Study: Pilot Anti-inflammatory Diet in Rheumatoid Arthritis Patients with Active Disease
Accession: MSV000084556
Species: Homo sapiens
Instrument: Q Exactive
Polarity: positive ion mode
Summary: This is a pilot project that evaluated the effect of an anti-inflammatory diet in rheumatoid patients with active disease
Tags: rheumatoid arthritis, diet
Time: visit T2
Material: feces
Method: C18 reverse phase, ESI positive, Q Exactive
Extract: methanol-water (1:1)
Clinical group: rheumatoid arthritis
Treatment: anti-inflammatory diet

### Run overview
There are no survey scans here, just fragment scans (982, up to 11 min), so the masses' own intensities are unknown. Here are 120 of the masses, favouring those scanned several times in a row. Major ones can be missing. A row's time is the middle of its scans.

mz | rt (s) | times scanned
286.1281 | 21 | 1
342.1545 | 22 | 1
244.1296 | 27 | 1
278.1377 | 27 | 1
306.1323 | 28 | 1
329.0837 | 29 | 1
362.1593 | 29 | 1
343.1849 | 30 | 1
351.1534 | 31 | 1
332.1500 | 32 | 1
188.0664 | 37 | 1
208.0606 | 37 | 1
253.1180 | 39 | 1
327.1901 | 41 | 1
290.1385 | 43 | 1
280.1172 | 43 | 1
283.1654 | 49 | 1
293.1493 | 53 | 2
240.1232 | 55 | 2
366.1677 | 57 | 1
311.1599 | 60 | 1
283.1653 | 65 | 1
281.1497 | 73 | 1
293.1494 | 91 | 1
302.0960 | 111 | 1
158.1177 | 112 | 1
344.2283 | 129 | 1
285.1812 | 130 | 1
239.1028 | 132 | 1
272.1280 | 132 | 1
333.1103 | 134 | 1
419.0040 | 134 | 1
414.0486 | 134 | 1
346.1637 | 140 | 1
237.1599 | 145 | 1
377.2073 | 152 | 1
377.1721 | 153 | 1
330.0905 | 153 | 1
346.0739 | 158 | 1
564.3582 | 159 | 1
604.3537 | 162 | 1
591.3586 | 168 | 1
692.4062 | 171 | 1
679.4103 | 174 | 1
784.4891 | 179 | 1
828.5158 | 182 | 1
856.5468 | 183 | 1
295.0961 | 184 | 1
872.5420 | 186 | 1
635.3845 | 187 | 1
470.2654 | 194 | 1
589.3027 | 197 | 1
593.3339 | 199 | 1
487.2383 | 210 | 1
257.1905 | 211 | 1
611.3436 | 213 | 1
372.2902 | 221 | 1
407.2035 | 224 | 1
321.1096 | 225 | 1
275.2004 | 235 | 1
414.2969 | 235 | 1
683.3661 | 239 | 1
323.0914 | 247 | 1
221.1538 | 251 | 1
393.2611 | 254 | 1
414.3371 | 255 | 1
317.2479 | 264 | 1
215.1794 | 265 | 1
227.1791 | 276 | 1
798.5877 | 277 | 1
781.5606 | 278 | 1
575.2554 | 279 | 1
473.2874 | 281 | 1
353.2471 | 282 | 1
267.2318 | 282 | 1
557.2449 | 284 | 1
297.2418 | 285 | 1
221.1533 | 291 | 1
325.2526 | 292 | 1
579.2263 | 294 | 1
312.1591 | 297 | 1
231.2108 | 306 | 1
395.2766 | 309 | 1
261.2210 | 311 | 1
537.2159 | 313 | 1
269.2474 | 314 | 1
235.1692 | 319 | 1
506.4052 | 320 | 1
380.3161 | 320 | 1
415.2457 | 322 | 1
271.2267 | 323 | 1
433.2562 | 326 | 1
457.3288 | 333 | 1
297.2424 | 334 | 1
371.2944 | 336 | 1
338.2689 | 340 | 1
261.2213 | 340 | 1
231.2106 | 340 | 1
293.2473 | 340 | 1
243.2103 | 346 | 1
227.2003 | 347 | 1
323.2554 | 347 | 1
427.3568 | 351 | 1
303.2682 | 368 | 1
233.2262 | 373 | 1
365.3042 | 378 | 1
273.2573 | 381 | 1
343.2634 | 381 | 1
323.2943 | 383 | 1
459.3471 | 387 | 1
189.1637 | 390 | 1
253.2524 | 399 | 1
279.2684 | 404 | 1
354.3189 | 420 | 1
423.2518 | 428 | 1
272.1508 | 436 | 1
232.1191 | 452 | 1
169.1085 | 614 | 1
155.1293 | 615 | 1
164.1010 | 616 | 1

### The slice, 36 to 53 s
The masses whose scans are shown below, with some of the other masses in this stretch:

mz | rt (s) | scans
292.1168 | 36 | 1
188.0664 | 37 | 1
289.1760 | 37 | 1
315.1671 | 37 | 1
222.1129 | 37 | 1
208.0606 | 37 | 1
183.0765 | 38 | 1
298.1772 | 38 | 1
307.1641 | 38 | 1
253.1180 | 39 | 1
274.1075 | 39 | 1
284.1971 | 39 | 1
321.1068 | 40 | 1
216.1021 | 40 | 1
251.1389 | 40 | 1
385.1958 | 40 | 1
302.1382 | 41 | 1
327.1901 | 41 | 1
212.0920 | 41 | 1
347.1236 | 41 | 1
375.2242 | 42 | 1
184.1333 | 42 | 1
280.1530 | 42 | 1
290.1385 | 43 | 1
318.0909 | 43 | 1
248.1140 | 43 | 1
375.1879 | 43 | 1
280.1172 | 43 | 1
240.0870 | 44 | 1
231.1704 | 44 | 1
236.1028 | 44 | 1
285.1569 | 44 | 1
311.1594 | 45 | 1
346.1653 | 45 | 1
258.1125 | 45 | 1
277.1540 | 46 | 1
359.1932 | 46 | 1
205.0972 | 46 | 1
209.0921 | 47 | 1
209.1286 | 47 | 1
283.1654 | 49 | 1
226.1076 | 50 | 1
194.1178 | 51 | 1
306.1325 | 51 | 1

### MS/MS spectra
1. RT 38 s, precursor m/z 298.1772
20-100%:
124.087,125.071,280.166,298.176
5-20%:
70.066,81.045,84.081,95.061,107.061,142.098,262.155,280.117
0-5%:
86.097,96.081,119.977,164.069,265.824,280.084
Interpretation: Ion C14H24N3O4+, likely [M+H]+ of C14H23N3O4; structure open.
Fragment ions:
  298.176: C14H24N3O4+ (precursor)
  280.166: C14H22N3O3+ loss of H2O
  262.155: C14H20N3O2+ loss of 2 H2O
  142.098: C6H12N3O+ loss of C8H12O3
  125.071: C6H9N2O+ loss of C8H15NO3
  124.087: C6H10N3+ loss of C8H14O4
  107.061: C6H7N2+ loss of C8H17NO4
  95.061: C5H7N2+
  86.097: C5H12N+
  84.081: C5H10N+
  81.045: C4H5N2+
  70.066: C4H8N+
Ranked candidates for C14H23N3O4 [M+H]+:
  O=C(O)CCCCCCC(=O)NC(CO)Cc1cnc[nH]1 (in silico) (0.20)
  something else (0.80)

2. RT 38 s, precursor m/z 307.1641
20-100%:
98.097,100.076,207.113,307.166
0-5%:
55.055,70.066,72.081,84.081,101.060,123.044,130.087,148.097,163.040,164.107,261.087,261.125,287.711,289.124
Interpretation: Ion formula probably C16H23N2O4+. A better scan would help confirm this.
Fragment ions:
  307.166: C16H23N2O4+ (precursor)
  207.113: C11H15N2O2+ loss of C5H8O2
  164.107: C10H14NO+ loss of C6H9NO3
  163.040: C9H7O3+ loss of C7H16N2O
  148.097: C6H14NO3+ loss of C10H9NO
  130.087: C6H12NO2+ loss of C10H11NO2
  123.044: C7H7O2+ loss of C9H16N2O2
  101.060: C5H9O2+
  100.076: C5H10NO+
  98.097: C6H12N+
  84.081: C5H10N+
  72.081: C4H10N+
  70.066: C4H8N+
  55.055: C4H7+

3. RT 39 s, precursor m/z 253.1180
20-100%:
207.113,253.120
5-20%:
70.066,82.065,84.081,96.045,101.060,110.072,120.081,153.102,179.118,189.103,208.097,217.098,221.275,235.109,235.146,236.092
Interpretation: Ion C12H17N2O4+, likely [M+H]+ of C12H16N2O4; structure open.
Fragment ions:
  253.120: C12H17N2O4+ (precursor)
  236.092: C12H14NO4+ loss of NH3
  235.109: C12H15N2O3+ loss of H2O
  217.098: C12H13N2O2+ loss of 2 H2O
  208.097: C11H14NO3+ loss of CH3NO
  207.113: C11H15N2O2+ loss of CH2O2
  189.103: C11H13N2O+ loss of CH2O2 + H2O
  179.118: C10H15N2O+ loss of C2H2O3
  153.102: C8H13N2O+ loss of C4H4O3
  120.081: C8H10N+ loss of C4H7NO4
  101.060: C5H9O2+ loss of C7H8N2O2
  96.045: C5H6NO+ loss of C7H11NO3
  84.081: C5H10N+ loss of C7H7NO4
  82.065: C5H8N+ loss of C7H9NO4
  70.066: C4H8N+ loss of C8H9NO4
Ranked candidates for C12H16N2O4 [M+H]+:
  NC(CCCCn1c(C=O)ccc1C=O)C(=O)O (in silico) (0.05)
  CCCN=CC=C1C=C(C(=O)O)NC(C(=O)O)C1 (0.04)
  3-ethyl-2,5-pyrazinedipropanoic acid, CCc1nc(CCC(=O)O)cnc1CCC(=O)O (0.04)
  something else (0.87)

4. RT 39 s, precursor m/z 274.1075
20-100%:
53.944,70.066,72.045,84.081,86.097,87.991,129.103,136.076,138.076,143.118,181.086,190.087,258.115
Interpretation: Ion formula probably C15H16NO4+. Another ion of the same compound would help confirm this.
Fragment ions:
  190.087: C11H12NO2+ loss of C4H4O2
  181.086: C10H13O3+ loss of C5H3NO
  136.076: C8H10NO+ loss of C7H6O3
  84.081: C5H10N+ loss of C10H6O4
  72.045: C3H6NO+
  70.066: C4H8N+

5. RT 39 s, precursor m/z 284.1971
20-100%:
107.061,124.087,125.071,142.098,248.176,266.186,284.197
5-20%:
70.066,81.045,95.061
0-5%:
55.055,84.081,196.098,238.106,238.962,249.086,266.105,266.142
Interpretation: Ion C14H26N3O3+, likely [M+H]+ of C14H25N3O3; structure open.
Fragment ions:
  284.197: C14H26N3O3+ (precursor)
  266.186: C14H24N3O2+ loss of H2O
  248.176: C14H22N3O+ loss of 2 H2O
  142.098: C6H12N3O+ loss of C8H14O2
  125.071: C6H9N2O+ loss of C8H17NO2
  124.087: C6H10N3+ loss of C8H16O3
  107.061: C6H7N2+ loss of C8H19NO3
  95.061: C5H7N2+ loss of C9H19NO3
  84.081: C5H10N+
  81.045: C4H5N2+
  70.066: C4H8N+
Ranked candidates for C14H25N3O3 [M+H]+:
  CCCCCC(O)CC(=O)NC(CO)Cc1cnc[nH]1 (in silico) (0.07)
  CCC(O)CCCCC(=O)NC(CO)Cc1cnc[nH]1 (in silico) (0.03)
  O=C(CCCCCCCO)NC(CO)Cc1cnc[nH]1 (in silico) (0.03)
  something else (0.87)

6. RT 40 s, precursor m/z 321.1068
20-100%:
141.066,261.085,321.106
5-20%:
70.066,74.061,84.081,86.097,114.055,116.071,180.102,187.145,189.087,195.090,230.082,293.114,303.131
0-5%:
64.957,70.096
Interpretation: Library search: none. Formula: undetermined. By mass alone: 141.066 C6H9N2O2+, 116.071 C5H10NO2+, 114.055 C5H8NO2+, 86.097 C5H12N+, 84.081 C5H10N+, 74.061 C3H8NO+, 70.066 C4H8N+.

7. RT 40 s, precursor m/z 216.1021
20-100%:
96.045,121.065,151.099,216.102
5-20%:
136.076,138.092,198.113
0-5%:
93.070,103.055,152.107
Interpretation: Ion formula probably C13H14NO2+.
Fragment ions:
  216.102: C13H14NO2+ (precursor)
  136.076: C8H10NO+ loss of C5H4O
  121.065: C8H9O+ loss of C5H5NO
  96.045: C5H6NO+ loss of C8H8O
  93.070: C7H9+ loss of C6H5NO2
Ranked candidates for C13H14NO2 [M]+:
  Oc1ccc(CC[n+]2cccc(O)c2)cc1 (in silico) (0.16)
  something else (0.84)

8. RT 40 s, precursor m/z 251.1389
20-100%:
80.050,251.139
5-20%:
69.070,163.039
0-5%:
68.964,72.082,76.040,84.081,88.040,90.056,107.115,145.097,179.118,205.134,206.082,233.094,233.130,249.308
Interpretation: Composition C13H19N2O3+; not identified further.
Fragment ions:
  251.139: C13H19N2O3+ (precursor)
  206.082: C11H12NO3+ loss of C2H7N
  205.134: C12H17N2O+ loss of CH2O2
  179.118: C10H15N2O+ loss of C3H4O2
  163.039: C9H7O3+ loss of C4H12N2
  145.097: C6H13N2O2+ loss of C7H6O
  90.056: C3H8NO2+ loss of C10H11NO
  88.040: C3H6NO2+ loss of C10H13NO
  84.081: C5H10N+ loss of C8H9NO3
  80.050: C5H6N+ loss of C8H13NO3
  76.040: C2H6NO2+ loss of C11H13NO
  72.082: C4H10N+ loss of C9H9NO3
  69.070: C5H9+ loss of C8H10N2O3
Ranked candidates for C13H19N2O3 [M]+:
  O=C(O)CNC(=O)CCCCC[n+]1ccccc1 (in silico) (0.17)
  something else (0.83)

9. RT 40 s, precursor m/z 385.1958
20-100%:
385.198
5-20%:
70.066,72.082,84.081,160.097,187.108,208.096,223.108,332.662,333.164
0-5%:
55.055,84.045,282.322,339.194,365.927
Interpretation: Ion formula probably C18H29N2O7+. A better scan would help confirm this.
Fragment ions:
  385.198: C18H29N2O7+ (precursor)
  223.108: C11H15N2O3+ loss of C7H14O4
  187.108: C8H15N2O3+ loss of C10H14O4
  160.097: C7H14NO3+
  84.081: C5H10N+
  84.045: C4H6NO+
  72.082: C4H10N+
  70.066: C4H8N+
  55.055: C4H7+

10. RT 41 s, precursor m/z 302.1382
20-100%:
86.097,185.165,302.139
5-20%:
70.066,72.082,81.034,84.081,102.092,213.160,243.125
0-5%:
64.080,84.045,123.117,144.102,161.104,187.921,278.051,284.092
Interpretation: Ion formula probably C17H20NO4+. A better scan would help confirm this.
Fragment ions:
  302.139: C17H20NO4+ (precursor)
  243.125: C15H17NO2+•
  144.102: C7H14NO2+ loss of C10H6O2
  123.117: C9H15+ loss of C8H5NO4
  102.092: C5H12NO+
  86.097: C5H12N+
  84.081: C5H10N+
  84.045: C4H6NO+
  81.034: C5H5O+
  72.082: C4H10N+
  70.066: C4H8N+
Ranked candidates for C17H19NO4 [M+H]+:
  Oxymorphone, CN1CCC23c4c5ccc(O)c4OC2C(=O)CCC3(O)C1C5 (0.19)
  CC1N(C)C2CC34c5c2ccc(O)c5OC3C(=O)CCC14O (0.07)
  CN1CCC23CC(=O)C=CC2(O)C1Cc1ccc(O)c(O)c13 (0.03)
  something else (0.71)

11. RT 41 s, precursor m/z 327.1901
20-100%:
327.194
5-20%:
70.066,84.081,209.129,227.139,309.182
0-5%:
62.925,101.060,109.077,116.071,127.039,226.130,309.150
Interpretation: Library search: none. Formula: undetermined. By mass alone: 127.039 C6H7O3+, 116.071 C5H10NO2+, 101.060 C5H9O2+, 84.081 C5H10N+, 70.066 C4H8N+.

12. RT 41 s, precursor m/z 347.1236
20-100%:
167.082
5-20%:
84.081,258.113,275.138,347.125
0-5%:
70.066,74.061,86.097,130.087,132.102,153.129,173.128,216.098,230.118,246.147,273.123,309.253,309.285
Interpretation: Ion C17H19N2O6+, likely [M+H]+ of C17H18N2O6; structure open.
Fragment ions:
  347.125: C17H19N2O6+ (precursor)
  258.113: C15H16NO3+ loss of C2H3NO3
  230.118: C14H16NO2+ loss of C3H3NO4
  167.082: C8H11N2O2+ loss of C9H8O4
  86.097: C5H12N+
  84.081: C5H10N+

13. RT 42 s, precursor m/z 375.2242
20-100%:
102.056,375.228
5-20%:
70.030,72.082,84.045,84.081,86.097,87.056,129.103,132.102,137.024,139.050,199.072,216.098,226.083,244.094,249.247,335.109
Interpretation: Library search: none. Tentative formulas, best first: C16H31N4O6+ 0.09. By mass alone: 132.102 C6H14NO2+, 129.103 C6H13N2O+, 102.056 C4H8NO2+, 87.056 C3H7N2O+, 86.097 C5H12N+, 84.081 C5H10N+, 84.045 C4H6NO+.

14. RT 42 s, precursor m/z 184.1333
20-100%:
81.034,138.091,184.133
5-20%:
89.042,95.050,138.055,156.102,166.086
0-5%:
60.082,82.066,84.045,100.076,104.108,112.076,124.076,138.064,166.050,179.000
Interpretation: Ion C10H18NO2+, likely [M+H]+ of C10H17NO2; structure open.
Fragment ions:
  184.133: C10H18NO2+ (precursor)
  156.102: C8H14NO2+ loss of C2H4
  138.091: C8H12NO+ loss of C2H6O
  124.076: C7H10NO+ loss of C3H8O
  112.076: C6H10NO+ loss of C4H8O
  104.108: C5H14NO+ loss of C5H4O
  100.076: C5H10NO+ loss of C5H8O
  95.050: C6H7O+ loss of C4H11NO
  84.045: C4H6NO+ loss of C6H12O
  82.066: C5H8N+ loss of C5H10O2
  81.034: C5H5O+ loss of C5H13NO
  60.082: C3H10N+ loss of C7H8O2

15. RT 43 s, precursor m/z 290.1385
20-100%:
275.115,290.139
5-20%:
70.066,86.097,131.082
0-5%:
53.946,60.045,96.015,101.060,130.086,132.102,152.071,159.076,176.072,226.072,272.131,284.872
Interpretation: Ion formula probably C16H20NO4+.
Fragment ions:
  290.139: C16H20NO4+ (precursor)
  275.115: C15H17NO4+•
  152.071: C8H10NO2+ loss of C8H10O2
  132.102: C6H14NO2+ loss of C10H6O2
  130.086: C6H12NO2+ loss of C10H8O2
  101.060: C5H9O2+ loss of C11H11NO2
  86.097: C5H12N+
  70.066: C4H8N+

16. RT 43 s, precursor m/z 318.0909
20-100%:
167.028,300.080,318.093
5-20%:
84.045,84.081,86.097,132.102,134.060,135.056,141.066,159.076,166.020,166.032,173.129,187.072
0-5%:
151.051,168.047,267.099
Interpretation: Ion C15H16N3O3S+, likely [M+H]+ of C15H15N3O3S; structure open. Class: Benzimidazoles.
Fragment ions:
  318.093: C15H16N3O3S+ (precursor)
  300.080: C15H14N3O2S+ loss of H2O
  168.047: C8H10NOS+ loss of C7H6N2O2
  167.028: C7H7N2OS+ loss of C8H9NO2
  166.032: C8H8NOS+ loss of C7H8N2O2
  166.020: C7H6N2OS+•
  159.076: C6H11N2O3+ loss of C9H5NS
  151.051: C7H7N2O2+ loss of C8H9NOS
  141.066: C6H9N2O2+ loss of C9H7NOS
  135.056: C7H7N2O+ loss of C8H9NO2S
  134.060: C8H8NO+ loss of C7H8N2O2S
  84.081: C5H10N+
  84.045: C4H6NO+
Ranked candidates for C15H15N3O3S [M+H]+:
  Cc1c(CSc2nc3ccc(O)cc3[nH]2)[nH]cc(CO)c1=O (in silico) (0.10)
  something else (0.90)

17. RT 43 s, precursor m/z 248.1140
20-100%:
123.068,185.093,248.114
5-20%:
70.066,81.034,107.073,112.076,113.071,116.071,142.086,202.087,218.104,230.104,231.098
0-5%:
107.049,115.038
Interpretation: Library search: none. Formula: undetermined. Precursor loses H2O to 230.104, CH2O to 218.104, C5H8O4 to 116.071. By mass alone: 142.086 C7H12NO2+, 116.071 C5H10NO2+, 113.071 C5H9N2O+, 112.076 C6H10NO+, 81.034 C5H5O+, 70.066 C4H8N+.

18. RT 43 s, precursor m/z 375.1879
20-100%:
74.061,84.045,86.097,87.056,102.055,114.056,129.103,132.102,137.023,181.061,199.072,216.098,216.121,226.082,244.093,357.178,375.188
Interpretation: Ion C15H27N4O7+, likely [M+H]+ of C15H26N4O7; structure open.
Fragment ions:
  375.188: C15H27N4O7+ (precursor)
  357.178: C15H25N4O6+ loss of H2O
  244.093: C9H14N3O5+ loss of C6H13NO2
  226.082: C9H12N3O4+ loss of C6H15NO3
  216.098: C8H14N3O4+ loss of C7H13NO3
  199.072: C8H11N2O4+ loss of C7H16N2O3
  181.061: C8H9N2O3+ loss of C7H18N2O4
  137.023: C7H5O3+
  132.102: C6H14NO2+
  129.103: C6H13N2O+
  114.056: C5H8NO2+
  102.055: C4H8NO2+
  87.056: C3H7N2O+
  86.097: C5H12N+
  84.045: C4H6NO+
  74.061: C3H8NO+

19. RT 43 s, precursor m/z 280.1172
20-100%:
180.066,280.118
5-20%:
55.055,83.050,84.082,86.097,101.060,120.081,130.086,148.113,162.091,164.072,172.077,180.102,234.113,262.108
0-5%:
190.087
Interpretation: Ion formula probably C14H18NO5+. Another ion of the same compound would help confirm this.
Fragment ions:
  280.118: C14H18NO5+ (precursor)
  262.108: C14H16NO4+ loss of H2O
  234.113: C13H16NO3+ loss of CH2O2
  190.087: C11H12NO2+ loss of C3H6O3
  180.102: C10H14NO2+ loss of C4H4O3
  180.066: C9H10NO3+ loss of C5H8O2
  172.077: C11H10NO+ loss of C3H8O4
  164.072: C9H10NO2+ loss of C5H8O3
  162.091: C10H12NO+ loss of C4H6O4
  148.113: C10H14N+ loss of C4H4O5
  130.086: C6H12NO2+ loss of C8H6O3
  120.081: C8H10N+ loss of C6H8O5
  101.060: C5H9O2+ loss of C9H9NO3
  86.097: C5H12N+ loss of C9H6O5
  84.082: C5H10N+ loss of C9H8O5
  83.050: C5H7O+ loss of C9H11NO4
  55.055: C4H7+

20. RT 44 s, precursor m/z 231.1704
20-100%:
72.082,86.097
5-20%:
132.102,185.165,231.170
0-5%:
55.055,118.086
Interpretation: Tentatively ValylIsoleucine, CCC(C)C(NC(=O)C(N)C(C)C)C(=O)O or a related isomer (C11H22N2O3, [M+H]+). Class: Carboxylic acids and derivatives.
Fragment ions:
  231.170: C11H23N2O3+ (precursor)
  185.165: C10H21N2O+ loss of CH2O2
  132.102: C6H14NO2+ loss of C5H9NO
  86.097: C5H12N+ loss of C6H11NO3
  72.082: C4H10N+ loss of C7H13NO3

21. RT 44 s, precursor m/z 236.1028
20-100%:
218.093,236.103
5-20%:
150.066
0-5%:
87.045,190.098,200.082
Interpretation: Ion C11H14N3O3+, likely [M+H]+ of C11H13N3O3; structure open.
Fragment ions:
  236.103: C11H14N3O3+ (precursor)
  218.093: C11H12N3O2+ loss of H2O
  150.066: C7H8N3O+ loss of C4H6O2

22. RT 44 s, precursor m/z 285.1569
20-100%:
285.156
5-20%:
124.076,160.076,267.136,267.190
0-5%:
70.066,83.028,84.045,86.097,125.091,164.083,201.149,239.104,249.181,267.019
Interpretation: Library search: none. Formula: undetermined. Precursor loses HCl to 249.181. By mass alone: 124.076 C7H10NO+, 86.097 C5H12N+, 84.045 C4H6NO+, 70.066 C4H8N+.

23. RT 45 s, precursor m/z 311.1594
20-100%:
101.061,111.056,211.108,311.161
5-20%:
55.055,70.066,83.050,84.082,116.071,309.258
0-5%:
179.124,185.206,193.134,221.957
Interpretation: Ion formula probably C15H23N2O5+. A better scan would help confirm this.
Fragment ions:
  311.161: C15H23N2O5+ (precursor)
  211.108: C10H15N2O3+ loss of C5H8O2
  193.134: C11H17N2O+ loss of C4H6O4
  116.071: C5H10NO2+ loss of C10H13NO3
  111.056: C5H7N2O+
  101.061: C5H9O2+
  84.082: C5H10N+
  83.050: C5H7O+
  70.066: C4H8N+
  55.055: C4H7+

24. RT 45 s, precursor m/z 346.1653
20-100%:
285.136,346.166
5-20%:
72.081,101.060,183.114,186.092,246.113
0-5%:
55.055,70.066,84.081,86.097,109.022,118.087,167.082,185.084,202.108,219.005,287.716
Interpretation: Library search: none. Tentative formulas, best first: C19H24NO5+ 0.74. If C19H24NO5+: assigned product ions: 246.113 C14H16NO3+, 202.108 C9H16NO4+, 186.092 C12H12NO+, 118.087 C5H12NO2+, 101.060 C5H9O2+, 86.097 C5H12N+, 84.081 C5H10N+, 72.081 C4H10N+, 70.066 C4H8N+, 55.055 C4H7+.

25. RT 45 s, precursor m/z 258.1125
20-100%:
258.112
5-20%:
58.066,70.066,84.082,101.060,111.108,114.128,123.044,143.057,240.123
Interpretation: Ion formula probably C15H16NO3+.
Fragment ions:
  258.112: C15H16NO3+ (precursor)
  123.044: C7H7O2+ loss of C8H9NO
  101.060: C5H9O2+ loss of C10H7NO
  84.082: C5H10N+ loss of C10H6O3
  70.066: C4H8N+ loss of C11H8O3
  58.066: C3H8N+

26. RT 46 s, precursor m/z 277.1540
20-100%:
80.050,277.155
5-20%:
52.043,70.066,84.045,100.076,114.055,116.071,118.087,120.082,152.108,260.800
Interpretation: Ion formula probably C15H21N2O3+.
Fragment ions:
  277.155: C15H21N2O3+ (precursor)
  152.108: C9H14NO+ loss of C6H7NO2
  120.082: C8H10N+ loss of C7H11NO3
  118.087: C5H12NO2+ loss of C10H9NO
  116.071: C5H10NO2+ loss of C10H11NO
  114.055: C5H8NO2+ loss of C10H13NO
  100.076: C5H10NO+ loss of C10H11NO2
  84.045: C4H6NO+ loss of C11H15NO2
  80.050: C5H6N+ loss of C10H15NO3
  70.066: C4H8N+
Ranked candidates:
  O=C(O)C1CCCN1C(=O)CCCC[n+]1ccccc1 as [M]+ (0.27)
  O=C(O)C1CCCN1C(=O)CNCCc1ccccc1 as [M+H]+ (0.06)
  something else (0.67)

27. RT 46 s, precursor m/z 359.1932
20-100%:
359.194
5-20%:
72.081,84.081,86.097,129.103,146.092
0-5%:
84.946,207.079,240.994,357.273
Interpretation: Ion formula probably C15H27N4O6+. A better scan would help confirm this.
Fragment ions:
  359.194: C15H27N4O6+ (precursor)
  146.092: C5H12N3O2+
  129.103: C6H13N2O+
  86.097: C5H12N+
  84.081: C5H10N+
  72.081: C4H10N+

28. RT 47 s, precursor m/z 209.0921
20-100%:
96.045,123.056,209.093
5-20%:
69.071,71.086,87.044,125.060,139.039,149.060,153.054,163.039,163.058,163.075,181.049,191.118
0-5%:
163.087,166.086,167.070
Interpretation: Composition C10H13N2O3+; not identified further.
Fragment ions:
  209.093: C10H13N2O3+ (precursor)
  167.070: C9H11O3+ loss of CH2N2
  166.086: C9H12NO2+ loss of HNCO
  163.087: C9H11N2O+ loss of CH2O2
  163.039: C9H7O3+ loss of CH6N2
  153.054: C8H9O3+ loss of C2H4N2
  149.060: C9H9O2+ loss of CH4N2O
  139.039: C7H7O3+ loss of C3H6N2
  125.060: C7H9O2+ loss of C3H4N2O
  123.056: C6H7N2O+ loss of C4H6O2
  96.045: C5H6NO+ loss of C5H7NO2
  87.044: C4H7O2+ loss of C6H6N2O
  69.071: C5H9+ loss of C5H4N2O3
Ranked candidates for C10H12N2O3 [M+H]+:
  Allobarbital, C=CCC1(CC=C)C(=O)NC(=O)NC1=O (0.48)
  CC1=CC(N2C(=O)C(C)=CC2O)NC1=O (0.04)
  something else (0.48)

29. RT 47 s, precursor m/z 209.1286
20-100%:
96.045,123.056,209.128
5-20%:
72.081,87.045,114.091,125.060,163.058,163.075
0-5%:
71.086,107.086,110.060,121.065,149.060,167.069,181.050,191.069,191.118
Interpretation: Composition C11H17N2O2+; not identified further. May be an in-source fragment.
Fragment ions:
  209.128: C11H17N2O2+ (precursor)
  191.118: C11H15N2O+ loss of H2O
  163.075: C10H11O2+ loss of CH6N2
  149.060: C9H9O2+ loss of C2H8N2
  125.060: C7H9O2+ loss of C4H8N2
  123.056: C6H7N2O+ loss of C5H10O
  114.091: C6H12NO+ loss of C5H5NO
  107.086: C8H11+ loss of C3H6N2O2
  96.045: C5H6NO+ loss of C6H11NO
  87.045: C4H7O2+ loss of C7H10N2
  72.081: C4H10N+ loss of C7H7NO2
  71.086: C5H11+ loss of C6H6N2O2

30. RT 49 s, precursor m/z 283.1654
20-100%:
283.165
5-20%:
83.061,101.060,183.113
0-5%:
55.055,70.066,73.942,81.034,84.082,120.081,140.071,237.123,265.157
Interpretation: Ion formula probably C14H23N2O4+.
Fragment ions:
  283.165: C14H23N2O4+ (precursor)
  237.123: C12H17N2O3+ loss of C2H6O
  183.113: C9H15N2O2+ loss of C5H8O2
  140.071: C7H10NO2+ loss of C7H13NO2
  120.081: C8H10N+ loss of C6H13NO4
  101.060: C5H9O2+ loss of C9H14N2O2
  83.061: C4H7N2+
  81.034: C5H5O+
  55.055: C4H7+
Ranked candidates for C14H23N2O4 [M]+:
  Cc1n(CCCCC(=O)O)cc[n+]1CCCCC(=O)O (in silico) (0.16)
  something else (0.84)

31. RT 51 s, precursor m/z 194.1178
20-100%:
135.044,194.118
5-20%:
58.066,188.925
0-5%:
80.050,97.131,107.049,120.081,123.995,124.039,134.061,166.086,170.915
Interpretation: Tentatively (4-carboxyphenyl)methyl-trimethylazanium, C[N+](C)(C)Cc1ccc(C(=O)O)cc1 (C11H16NO2, [M]+).
Fragment ions:
  194.118: C11H16NO2+ (precursor)
  166.086: C9H12NO2+ loss of C2H4
  135.044: C8H7O2+ loss of C3H9N
  134.061: C8H8NO+ loss of C3H8O
  124.039: C6H6NO2+ loss of C5H10
  107.049: C7H7O+ loss of C4H9NO
  80.050: C5H6N+ loss of C6H10O2
  58.066: C3H8N+ loss of C8H8O2
Ranked candidates for C11H16NO2 [M]+:
  (4-carboxyphenyl)methyl-trimethylazanium, C[N+](C)(C)Cc1ccc(C(=O)O)cc1 (0.55)
  (3-carboxyphenyl)methyl-trimethylazanium, C[N+](C)(C)Cc1cccc(C(=O)O)c1 (0.06)
  something else (0.39)

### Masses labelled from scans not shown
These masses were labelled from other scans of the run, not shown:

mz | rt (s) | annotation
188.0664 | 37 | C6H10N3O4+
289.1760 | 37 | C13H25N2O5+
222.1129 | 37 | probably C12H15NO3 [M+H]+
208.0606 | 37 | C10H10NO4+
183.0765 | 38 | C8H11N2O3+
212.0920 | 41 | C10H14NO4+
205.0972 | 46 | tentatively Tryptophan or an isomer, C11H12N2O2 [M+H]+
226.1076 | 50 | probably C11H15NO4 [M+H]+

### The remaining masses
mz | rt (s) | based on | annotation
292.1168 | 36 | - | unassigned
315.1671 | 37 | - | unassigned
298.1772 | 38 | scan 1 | probably C14H23N3O4 [M+H]+
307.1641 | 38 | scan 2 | tentatively C16H23N2O4+
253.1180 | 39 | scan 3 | probably C12H16N2O4 [M+H]+
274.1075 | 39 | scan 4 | tentatively C15H16NO4+
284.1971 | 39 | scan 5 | probably C14H25N3O3 [M+H]+
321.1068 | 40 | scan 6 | unassigned
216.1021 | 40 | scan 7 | tentatively C13H14NO2+
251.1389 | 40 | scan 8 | C13H19N2O3+
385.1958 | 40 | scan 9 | tentatively C18H29N2O7+
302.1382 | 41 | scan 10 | tentatively C17H20NO4+
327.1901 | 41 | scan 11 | unassigned
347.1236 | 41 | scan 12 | probably C17H18N2O6 [M+H]+
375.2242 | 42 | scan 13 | unassigned
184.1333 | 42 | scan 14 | probably C10H17NO2 [M+H]+
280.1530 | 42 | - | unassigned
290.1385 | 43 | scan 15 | tentatively C16H20NO4+
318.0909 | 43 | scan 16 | probably C15H15N3O3S [M+H]+
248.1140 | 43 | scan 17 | unassigned
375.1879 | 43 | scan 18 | probably C15H26N4O7 [M+H]+
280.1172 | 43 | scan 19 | tentatively C14H18NO5+
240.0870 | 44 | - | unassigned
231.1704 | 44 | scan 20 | tentatively ValylIsoleucine or an isomer, C11H22N2O3 [M+H]+
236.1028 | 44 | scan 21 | probably C11H13N3O3 [M+H]+
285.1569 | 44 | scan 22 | unassigned
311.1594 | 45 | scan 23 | tentatively C15H23N2O5+
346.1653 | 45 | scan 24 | unassigned
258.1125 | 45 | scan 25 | tentatively C15H16NO3+
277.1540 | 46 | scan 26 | tentatively C15H21N2O3+
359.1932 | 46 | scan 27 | tentatively C15H27N4O6+
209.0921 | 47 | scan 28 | C10H13N2O3+
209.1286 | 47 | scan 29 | C11H17N2O2+
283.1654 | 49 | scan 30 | tentatively C14H23N2O4+
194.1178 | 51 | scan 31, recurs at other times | tentatively (4-carboxyphenyl)methyl-trimethylazanium, C11H16NO2 [M]+, usually a lab contaminant (perhaps background, or a peak's tail)
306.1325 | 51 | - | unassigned